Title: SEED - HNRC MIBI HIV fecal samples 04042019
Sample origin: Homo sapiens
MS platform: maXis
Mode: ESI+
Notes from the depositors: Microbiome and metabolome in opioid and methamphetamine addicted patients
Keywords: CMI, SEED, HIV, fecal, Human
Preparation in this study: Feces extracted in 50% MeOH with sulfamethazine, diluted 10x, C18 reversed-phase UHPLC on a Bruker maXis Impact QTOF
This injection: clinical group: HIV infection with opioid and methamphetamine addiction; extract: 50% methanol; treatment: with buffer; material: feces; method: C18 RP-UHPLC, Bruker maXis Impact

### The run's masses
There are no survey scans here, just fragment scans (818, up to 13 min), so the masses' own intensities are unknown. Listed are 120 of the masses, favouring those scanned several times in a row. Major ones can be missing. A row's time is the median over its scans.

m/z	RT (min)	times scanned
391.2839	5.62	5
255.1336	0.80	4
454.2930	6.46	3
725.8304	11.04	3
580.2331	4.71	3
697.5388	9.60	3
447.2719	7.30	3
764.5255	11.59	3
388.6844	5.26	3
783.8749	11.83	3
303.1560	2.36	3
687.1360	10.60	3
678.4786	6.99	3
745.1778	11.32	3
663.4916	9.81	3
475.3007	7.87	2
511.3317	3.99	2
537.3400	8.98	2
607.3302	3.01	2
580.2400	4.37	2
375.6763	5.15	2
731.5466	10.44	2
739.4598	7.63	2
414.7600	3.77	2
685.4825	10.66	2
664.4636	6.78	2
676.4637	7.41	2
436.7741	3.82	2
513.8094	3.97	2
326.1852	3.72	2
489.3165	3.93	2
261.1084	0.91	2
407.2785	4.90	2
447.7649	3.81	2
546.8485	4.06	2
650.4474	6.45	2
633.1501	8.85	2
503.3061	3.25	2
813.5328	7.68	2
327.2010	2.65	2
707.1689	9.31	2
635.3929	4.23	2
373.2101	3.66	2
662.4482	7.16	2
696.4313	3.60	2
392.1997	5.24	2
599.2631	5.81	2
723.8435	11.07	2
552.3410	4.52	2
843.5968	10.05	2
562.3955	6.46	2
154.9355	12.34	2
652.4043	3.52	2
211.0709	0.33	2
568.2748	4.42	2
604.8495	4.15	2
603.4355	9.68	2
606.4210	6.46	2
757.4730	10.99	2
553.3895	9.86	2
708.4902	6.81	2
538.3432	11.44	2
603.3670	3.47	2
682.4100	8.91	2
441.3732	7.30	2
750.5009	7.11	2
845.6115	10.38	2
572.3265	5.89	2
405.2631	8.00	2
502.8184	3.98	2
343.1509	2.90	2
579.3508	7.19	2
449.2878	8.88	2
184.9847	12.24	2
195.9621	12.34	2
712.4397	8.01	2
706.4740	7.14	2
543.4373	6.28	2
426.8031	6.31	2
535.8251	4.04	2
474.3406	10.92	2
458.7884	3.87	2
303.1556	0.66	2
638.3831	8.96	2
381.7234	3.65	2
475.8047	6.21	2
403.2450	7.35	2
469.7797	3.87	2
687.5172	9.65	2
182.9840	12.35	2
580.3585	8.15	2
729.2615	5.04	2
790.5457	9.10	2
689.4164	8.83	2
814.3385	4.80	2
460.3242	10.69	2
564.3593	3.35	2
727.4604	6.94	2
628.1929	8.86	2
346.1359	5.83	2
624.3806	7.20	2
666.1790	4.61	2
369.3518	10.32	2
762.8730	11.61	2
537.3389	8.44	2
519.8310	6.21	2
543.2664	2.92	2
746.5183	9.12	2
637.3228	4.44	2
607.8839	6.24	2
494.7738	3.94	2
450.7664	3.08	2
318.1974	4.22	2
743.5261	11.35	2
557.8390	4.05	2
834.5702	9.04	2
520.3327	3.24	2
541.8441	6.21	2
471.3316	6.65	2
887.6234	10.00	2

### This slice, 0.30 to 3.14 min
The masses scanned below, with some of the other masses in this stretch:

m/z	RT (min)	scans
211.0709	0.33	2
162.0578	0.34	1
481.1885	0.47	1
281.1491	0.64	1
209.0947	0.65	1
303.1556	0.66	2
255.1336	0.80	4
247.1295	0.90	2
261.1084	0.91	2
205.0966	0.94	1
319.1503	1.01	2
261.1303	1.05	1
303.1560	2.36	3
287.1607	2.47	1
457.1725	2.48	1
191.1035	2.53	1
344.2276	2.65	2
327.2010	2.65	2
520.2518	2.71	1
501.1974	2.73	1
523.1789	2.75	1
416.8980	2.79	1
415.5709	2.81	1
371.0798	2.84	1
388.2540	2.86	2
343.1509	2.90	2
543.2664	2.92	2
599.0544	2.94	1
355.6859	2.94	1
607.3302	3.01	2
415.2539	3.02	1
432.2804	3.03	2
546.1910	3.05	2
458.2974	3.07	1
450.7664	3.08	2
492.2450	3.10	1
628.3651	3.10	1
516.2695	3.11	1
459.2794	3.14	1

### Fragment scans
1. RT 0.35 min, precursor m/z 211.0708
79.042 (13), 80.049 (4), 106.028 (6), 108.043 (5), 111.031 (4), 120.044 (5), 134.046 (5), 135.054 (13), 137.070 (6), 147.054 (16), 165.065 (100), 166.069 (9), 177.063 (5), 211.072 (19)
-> [M+H]+ of C9H10N2O4; best candidate, uncertain: 2-hydroxy-3-(pyridine-3-carbonylamino)propanoic acid, O=C(NCC(O)C(=O)O)c1cccnc1.
Peak assignments:
  79.042 = C5H5N+•
  106.028 = C6H4NO+ loss of C3H7NO3
  108.043 = C6H6NO+ loss of C3H5NO3
  120.044 = C7H6NO+ loss of C2H5NO3
  135.054 = C7H7N2O+ loss of C2H4O3
  137.070 = C7H9N2O+ loss of C2H2O3
  147.054 = C8H7N2O+ loss of CH2O2 + H2O
  165.065 = C8H9N2O2+ loss of CH2O2
  211.072 = precursor
Possible structures for C9H10N2O4 [M+H]+ (probability):
  2-hydroxy-3-(pyridine-3-carbonylamino)propanoic acid, O=C(NCC(O)C(=O)O)c1cccnc1 (0.66)
  something else (0.34)

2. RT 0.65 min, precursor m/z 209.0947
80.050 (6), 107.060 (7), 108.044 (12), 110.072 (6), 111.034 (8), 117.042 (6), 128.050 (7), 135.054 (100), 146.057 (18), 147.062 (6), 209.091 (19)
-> Unknown.

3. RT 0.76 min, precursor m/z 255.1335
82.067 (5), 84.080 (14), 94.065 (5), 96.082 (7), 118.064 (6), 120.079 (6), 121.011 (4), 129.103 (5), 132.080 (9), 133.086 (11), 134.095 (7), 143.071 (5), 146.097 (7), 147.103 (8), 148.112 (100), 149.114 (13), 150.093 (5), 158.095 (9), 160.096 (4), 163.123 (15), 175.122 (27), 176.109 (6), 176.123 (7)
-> Ion C12H19N2O4+, likely [M+H]+ of C12H18N2O4; structure open.
Peak assignments:
  84.080 = C5H10N+ loss of C7H9NO4
  94.065 = C6H8N+ loss of C6H11NO4
  118.064 = C8H8N+ loss of C4H11NO4
  132.080 = C9H10N+ loss of C3H9NO4
  133.086 = C6H13O3+ loss of C6H6N2O
  146.097 = C10H12N+ loss of C2H7NO4
  148.112 = C10H14N+ loss of C2H5NO4
  160.096 = C7H14NO3+ loss of C5H5NO
  163.123 = C10H15N2+ loss of C2H4O4
  175.122 = C11H15N2+ loss of CH4O4

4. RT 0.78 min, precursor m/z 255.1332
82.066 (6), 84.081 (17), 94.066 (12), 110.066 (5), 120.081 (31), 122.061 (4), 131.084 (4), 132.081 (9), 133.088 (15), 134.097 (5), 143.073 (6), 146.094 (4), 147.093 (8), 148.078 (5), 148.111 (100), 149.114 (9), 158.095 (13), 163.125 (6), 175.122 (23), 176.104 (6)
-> Ion C12H19N2O4+, likely [M+H]+ of C12H18N2O4; structure open.
Peak assignments:
  82.066 = C5H8N+ loss of C7H11NO4
  84.081 = C5H10N+ loss of C7H9NO4
  120.081 = C8H10N+ loss of C4H9NO4
  132.081 = C9H10N+ loss of C3H9NO4
  133.088 = C9H11N+•
  134.097 = C9H12N+ loss of C3H7NO4
  148.111 = C10H14N+ loss of C2H5NO4
  175.122 = C11H15N2+ loss of CH4O4

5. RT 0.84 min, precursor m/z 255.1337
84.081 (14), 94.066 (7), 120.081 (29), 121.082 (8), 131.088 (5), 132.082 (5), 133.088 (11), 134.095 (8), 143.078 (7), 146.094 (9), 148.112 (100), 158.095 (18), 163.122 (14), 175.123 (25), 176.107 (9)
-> Ion C12H19N2O4+, likely [M+H]+ of C12H18N2O4; structure open.
Peak assignments:
  84.081 = C5H10N+ loss of C7H9NO4
  94.066 = C6H8N+ loss of C6H11NO4
  120.081 = C8H10N+ loss of C4H9NO4
  133.088 = C9H11N+•
  148.112 = C10H14N+ loss of C2H5NO4
  158.095 = C11H12N+
  163.122 = C10H15N2+ loss of C2H4O4
  175.123 = C11H15N2+ loss of CH4O4
  176.107 = C11H14NO+ loss of CH5NO3

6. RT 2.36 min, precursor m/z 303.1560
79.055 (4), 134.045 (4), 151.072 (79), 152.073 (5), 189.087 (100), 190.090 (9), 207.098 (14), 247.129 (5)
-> Ion C14H19N6O2+, likely [M+H]+ of C14H18N6O2; structure open. Likely class: Nucleoside and nucleotide analogues.
Peak assignments:
  189.087 = C8H9N6+ loss of C6H10O2
  207.098 = C8H11N6O+ loss of C6H8O
  247.129 = C11H15N6O+ loss of C3H4O

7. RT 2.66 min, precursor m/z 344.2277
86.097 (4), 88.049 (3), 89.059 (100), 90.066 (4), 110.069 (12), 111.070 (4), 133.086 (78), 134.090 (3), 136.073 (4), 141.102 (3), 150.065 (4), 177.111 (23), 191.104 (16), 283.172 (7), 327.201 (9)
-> [M+NH4]+ of C14H30O8: heptaethylene glycol, OCCOCCOCCOCCOCCOCCOCCO.
Peak assignments:
  89.059 = C4H9O2+ (piece *CCOCCO)
  133.086 = C6H13O3+ (piece *CCOCCOCCO)
  177.111 = C8H17O4+ (piece *CCOCCOCCOCCO)
  327.201 = C14H31O8+ loss of NH3
Possible structures for C14H30O8 [M+NH4]+ (probability):
  heptaethylene glycol, OCCOCCOCCOCCOCCOCCOCCO (0.93)
  something else (0.07)

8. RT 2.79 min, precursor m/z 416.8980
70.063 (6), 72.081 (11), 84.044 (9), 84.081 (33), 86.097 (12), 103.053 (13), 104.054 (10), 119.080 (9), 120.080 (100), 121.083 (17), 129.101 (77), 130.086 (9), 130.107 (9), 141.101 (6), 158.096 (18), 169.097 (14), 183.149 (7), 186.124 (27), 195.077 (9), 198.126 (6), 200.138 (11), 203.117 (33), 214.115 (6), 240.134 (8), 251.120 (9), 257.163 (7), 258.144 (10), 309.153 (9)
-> By mass alone: 158.096 C11H12N+, 130.086 C6H12NO2+, 120.080 C8H10N+, 119.080 C4H11N2O2+, 103.053 C8H7+, 86.097 C5H12N+, 84.081 C5H10N+, 84.044 C4H6NO+, 72.081 C4H10N+. Often a marker: 120.080 (phenylalanine immonium), 84.081 (lysine or pipecolate immonium); isomers are possible.

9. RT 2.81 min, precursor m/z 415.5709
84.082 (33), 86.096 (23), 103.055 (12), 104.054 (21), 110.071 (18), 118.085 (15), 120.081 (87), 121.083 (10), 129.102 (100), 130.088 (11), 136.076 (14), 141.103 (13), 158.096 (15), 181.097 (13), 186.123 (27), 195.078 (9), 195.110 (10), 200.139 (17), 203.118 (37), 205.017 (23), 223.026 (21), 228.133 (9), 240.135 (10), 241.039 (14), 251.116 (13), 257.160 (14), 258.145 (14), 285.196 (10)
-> By mass alone: 158.096 C11H12N+, 141.103 C7H13N2O+, 136.076 C8H10NO+, 129.102 C6H13N2O+, 120.081 C8H10N+, 103.055 C8H7+, 86.096 C5H12N+. Often a marker: 120.081 (phenylalanine immonium), 86.096 (leucine or isoleucine immonium); isomers are possible.

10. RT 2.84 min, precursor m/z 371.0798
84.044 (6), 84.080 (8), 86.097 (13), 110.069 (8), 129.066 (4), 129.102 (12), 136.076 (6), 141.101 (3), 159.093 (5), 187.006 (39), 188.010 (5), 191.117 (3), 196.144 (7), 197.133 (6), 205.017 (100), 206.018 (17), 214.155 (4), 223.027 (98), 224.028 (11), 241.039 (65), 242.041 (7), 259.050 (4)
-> By mass alone: 136.076 C8H10NO+, 86.097 C5H12N+, 84.080 C5H10N+, 84.044 C4H6NO+. Ranked ion formulas (unconfirmed): C11H16N4NaO9+ 0.09.

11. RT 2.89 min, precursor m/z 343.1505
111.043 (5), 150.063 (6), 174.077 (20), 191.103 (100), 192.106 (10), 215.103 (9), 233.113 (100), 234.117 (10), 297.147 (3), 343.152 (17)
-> Ion C16H19N6O3+, likely [M+H]+ of C16H18N6O3; structure open.
Peak assignments:
  111.043 = C6H7O2+
  174.077 = C8H8N5+ loss of C8H11NO3
  191.103 = C8H11N6+ loss of C8H8O3
  215.103 = C10H11N6+ loss of C6H8O3
  233.113 = C10H13N6O+ loss of C6H6O2
  343.152 = precursor
Possible structures for C16H18N6O3 [M+H]+ (probability):
  CC(=O)Nc1nc(NC2CC2)c2ncn(C3C=CC(C(=O)O)C3)c2n1 (in silico) (0.18)
  something else (0.82)

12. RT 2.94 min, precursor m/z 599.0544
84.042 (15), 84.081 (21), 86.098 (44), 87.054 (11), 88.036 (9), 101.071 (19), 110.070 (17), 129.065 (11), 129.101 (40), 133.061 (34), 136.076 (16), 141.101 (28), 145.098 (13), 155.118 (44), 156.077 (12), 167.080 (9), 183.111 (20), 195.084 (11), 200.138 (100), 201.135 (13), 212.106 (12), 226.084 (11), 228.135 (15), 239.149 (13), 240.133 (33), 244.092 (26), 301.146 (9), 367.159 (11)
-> By mass alone: 155.118 C8H15N2O+, 136.076 C8H10NO+, 129.065 C5H9N2O2+, 101.071 C4H9N2O+, 87.054 C3H7N2O+, 84.081 C5H10N+. Often a marker: 136.076 (tyrosine immonium), 84.081 (lysine or pipecolate immonium); isomers are possible.

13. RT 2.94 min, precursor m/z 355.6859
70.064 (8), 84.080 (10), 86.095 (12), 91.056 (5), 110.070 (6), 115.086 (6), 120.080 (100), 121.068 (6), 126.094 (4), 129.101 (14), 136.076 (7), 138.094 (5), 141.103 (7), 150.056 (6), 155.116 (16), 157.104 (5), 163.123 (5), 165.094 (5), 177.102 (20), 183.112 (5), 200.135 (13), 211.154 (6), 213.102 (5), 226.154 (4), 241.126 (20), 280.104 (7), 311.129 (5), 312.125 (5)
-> By mass alone: 136.076 C8H10NO+, 120.080 C8H10N+, 115.086 C5H11N2O+, 110.070 C5H8N3+, 84.080 C5H10N+. Often a marker: 120.080 (phenylalanine immonium); isomers are possible.

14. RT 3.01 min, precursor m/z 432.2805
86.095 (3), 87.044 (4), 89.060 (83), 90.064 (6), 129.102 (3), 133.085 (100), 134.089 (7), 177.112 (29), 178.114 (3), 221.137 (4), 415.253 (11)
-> Likely Nonaethylene glycol, OCCOCCOCCOCCOCCOCCOCCOCCOCCO (C18H38O10, [M+NH4]+).
Peak assignments:
  89.060 = C4H9O2+ (piece *CCOCCO)
  133.085 = C6H13O3+ (piece *CCOCCOCCO)
  177.112 = C8H17O4+ (piece *CCOCCOCCOCCO)
  221.137 = C10H21O5+ (piece *CCOCCOCCOCCOCCO)
  415.253 = C18H39O10+ loss of NH3
Possible structures for C18H38O10 [M+NH4]+ (probability):
  Nonaethylene glycol, OCCOCCOCCOCCOCCOCCOCCOCCOCCO (0.87)
  something else (0.13)

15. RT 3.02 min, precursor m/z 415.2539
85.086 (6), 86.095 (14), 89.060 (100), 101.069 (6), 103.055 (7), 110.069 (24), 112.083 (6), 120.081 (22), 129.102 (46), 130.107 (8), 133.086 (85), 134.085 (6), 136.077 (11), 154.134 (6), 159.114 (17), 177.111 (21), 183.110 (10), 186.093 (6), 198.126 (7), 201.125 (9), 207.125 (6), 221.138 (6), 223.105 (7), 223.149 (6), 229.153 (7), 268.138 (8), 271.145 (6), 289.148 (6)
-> Comes out with scan 14, and together they fit one molecule, C18H38O10, as [M+NH4]+ there and [M+H]+ here. Without that clue: By mass alone: 133.086 C6H13O3+, 129.102 C6H13N2O+, 89.060 C4H9O2+. Often a marker: 133.086 (polyethylene glycol unit), 89.060 (polyethylene glycol unit); isomers are possible.

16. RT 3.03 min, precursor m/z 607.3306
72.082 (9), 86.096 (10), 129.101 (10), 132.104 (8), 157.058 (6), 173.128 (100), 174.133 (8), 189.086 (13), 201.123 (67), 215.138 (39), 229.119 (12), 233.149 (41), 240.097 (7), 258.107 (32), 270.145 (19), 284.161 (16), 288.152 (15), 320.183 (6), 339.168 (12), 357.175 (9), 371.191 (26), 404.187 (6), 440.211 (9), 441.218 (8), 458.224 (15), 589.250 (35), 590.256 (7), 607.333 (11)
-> Ion C25H47N6O11+, likely [M+H]+ of C25H46N6O11; structure open.
Peak assignments:
  86.096 = C5H12N+
  129.101 = C6H13N2O+
  173.128 = C8H17N2O2+
  189.086 = C7H13N2O4+
  201.123 = C9H17N2O3+
  215.138 = C10H19N2O3+
  229.119 = C11H13N6+
  233.149 = C10H21N2O4+
  240.097 = C10H14N3O4+
  258.107 = C10H16N3O5+
  288.152 = C7H22N5O7+
  339.168 = C17H25NO6+•
  404.187 = C13H30N3O11+
  440.211 = C18H34NO11+ loss of C7H13N5
  441.218 = C16H33N4O10+ loss of C9H14N2O
  607.333 = precursor

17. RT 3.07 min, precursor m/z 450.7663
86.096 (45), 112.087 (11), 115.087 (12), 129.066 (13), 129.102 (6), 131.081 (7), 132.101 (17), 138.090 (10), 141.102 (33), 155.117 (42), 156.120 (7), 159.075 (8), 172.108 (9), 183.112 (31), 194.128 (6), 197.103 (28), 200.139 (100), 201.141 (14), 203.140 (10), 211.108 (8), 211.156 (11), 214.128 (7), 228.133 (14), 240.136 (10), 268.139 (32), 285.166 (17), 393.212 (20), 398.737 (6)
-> By mass alone: 155.117 C8H15N2O+, 131.081 C5H11N2O2+, 115.087 C5H11N2O+, 86.096 C5H12N+. Often a marker: 86.096 (leucine or isoleucine immonium); isomers are possible.

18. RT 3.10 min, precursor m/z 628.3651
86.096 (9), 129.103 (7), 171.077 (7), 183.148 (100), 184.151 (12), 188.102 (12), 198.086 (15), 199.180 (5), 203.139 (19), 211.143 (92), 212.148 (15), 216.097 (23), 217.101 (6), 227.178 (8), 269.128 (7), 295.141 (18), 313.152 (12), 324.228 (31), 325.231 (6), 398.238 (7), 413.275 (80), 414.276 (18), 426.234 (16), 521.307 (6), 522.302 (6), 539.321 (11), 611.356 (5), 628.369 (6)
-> By mass alone: 129.103 C6H13N2O+, 86.096 C5H12N+.

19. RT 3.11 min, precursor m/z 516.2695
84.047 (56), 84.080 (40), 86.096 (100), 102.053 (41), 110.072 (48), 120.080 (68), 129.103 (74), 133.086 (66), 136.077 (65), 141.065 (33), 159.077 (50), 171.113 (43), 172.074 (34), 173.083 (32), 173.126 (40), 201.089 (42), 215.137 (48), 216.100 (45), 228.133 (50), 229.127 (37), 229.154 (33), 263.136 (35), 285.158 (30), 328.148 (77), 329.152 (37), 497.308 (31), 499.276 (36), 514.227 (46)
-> By mass alone: 141.065 C6H9N2O2+, 133.086 C6H13O3+, 120.080 C8H10N+, 86.096 C5H12N+, 84.080 C5H10N+. Often a marker: 133.086 (polyethylene glycol unit), 120.080 (phenylalanine immonium), 86.096 (leucine or isoleucine immonium); isomers are possible.

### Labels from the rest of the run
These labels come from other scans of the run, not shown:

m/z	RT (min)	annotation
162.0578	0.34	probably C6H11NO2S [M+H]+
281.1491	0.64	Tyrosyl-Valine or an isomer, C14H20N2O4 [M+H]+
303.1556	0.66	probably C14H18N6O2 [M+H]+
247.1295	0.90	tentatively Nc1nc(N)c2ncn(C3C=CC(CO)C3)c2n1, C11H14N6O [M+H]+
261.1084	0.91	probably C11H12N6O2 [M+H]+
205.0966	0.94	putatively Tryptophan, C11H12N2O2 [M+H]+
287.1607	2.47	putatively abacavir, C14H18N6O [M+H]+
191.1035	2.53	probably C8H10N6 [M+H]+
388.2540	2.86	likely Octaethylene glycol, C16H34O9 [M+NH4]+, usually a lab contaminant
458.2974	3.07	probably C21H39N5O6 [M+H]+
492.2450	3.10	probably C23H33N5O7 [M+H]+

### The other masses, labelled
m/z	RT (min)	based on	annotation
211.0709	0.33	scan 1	tentatively 2-hydroxy-3-(pyridine-3-carbonylamino)propanoic acid, C9H10N2O4 [M+H]+
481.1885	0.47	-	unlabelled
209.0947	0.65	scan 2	unlabelled
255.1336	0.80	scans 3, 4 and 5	probably C12H18N2O4 [M+H]+
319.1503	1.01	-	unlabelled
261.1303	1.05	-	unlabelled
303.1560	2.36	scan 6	probably C14H18N6O2 [M+H]+
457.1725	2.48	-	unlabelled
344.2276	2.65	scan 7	heptaethylene glycol, C14H30O8 [M+NH4]+, usually a lab contaminant
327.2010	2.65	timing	probably [M+H]+ of the molecule that gives 344.2276 (heptaethylene glycol), usually a lab contaminant
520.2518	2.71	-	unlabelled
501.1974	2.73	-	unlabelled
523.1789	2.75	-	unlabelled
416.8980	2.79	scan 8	unlabelled
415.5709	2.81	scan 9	unlabelled
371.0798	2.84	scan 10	unlabelled
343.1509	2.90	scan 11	probably C16H18N6O3 [M+H]+
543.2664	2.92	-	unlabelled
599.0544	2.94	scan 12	unlabelled
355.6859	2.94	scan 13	unlabelled
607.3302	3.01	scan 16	probably C25H46N6O11 [M+H]+
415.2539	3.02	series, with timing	probably [M+H]+ of the molecule that gives 432.2804 (likely Nonaethylene glycol), usually a lab contaminant
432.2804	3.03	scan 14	likely Nonaethylene glycol, C18H38O10 [M+NH4]+, usually a lab contaminant
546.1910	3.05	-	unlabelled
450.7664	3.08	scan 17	unlabelled
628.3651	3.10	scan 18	unlabelled
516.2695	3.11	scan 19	unlabelled
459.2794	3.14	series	likely an ethoxylated polymer, in a series 44.026 Da apart in neutral mass

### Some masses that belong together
- At 2.65 min, 2 masses probably come from one molecule, heptaethylene glycol (C14H30O8), usually a lab contaminant: 344.2276 [M+NH4]+ and 327.2010 [M+H]+.
- At 3.03 min, 2 masses probably come from one molecule, likely Nonaethylene glycol (C18H38O10), usually a lab contaminant: 432.2804 [M+NH4]+ and 415.2539 [M+H]+.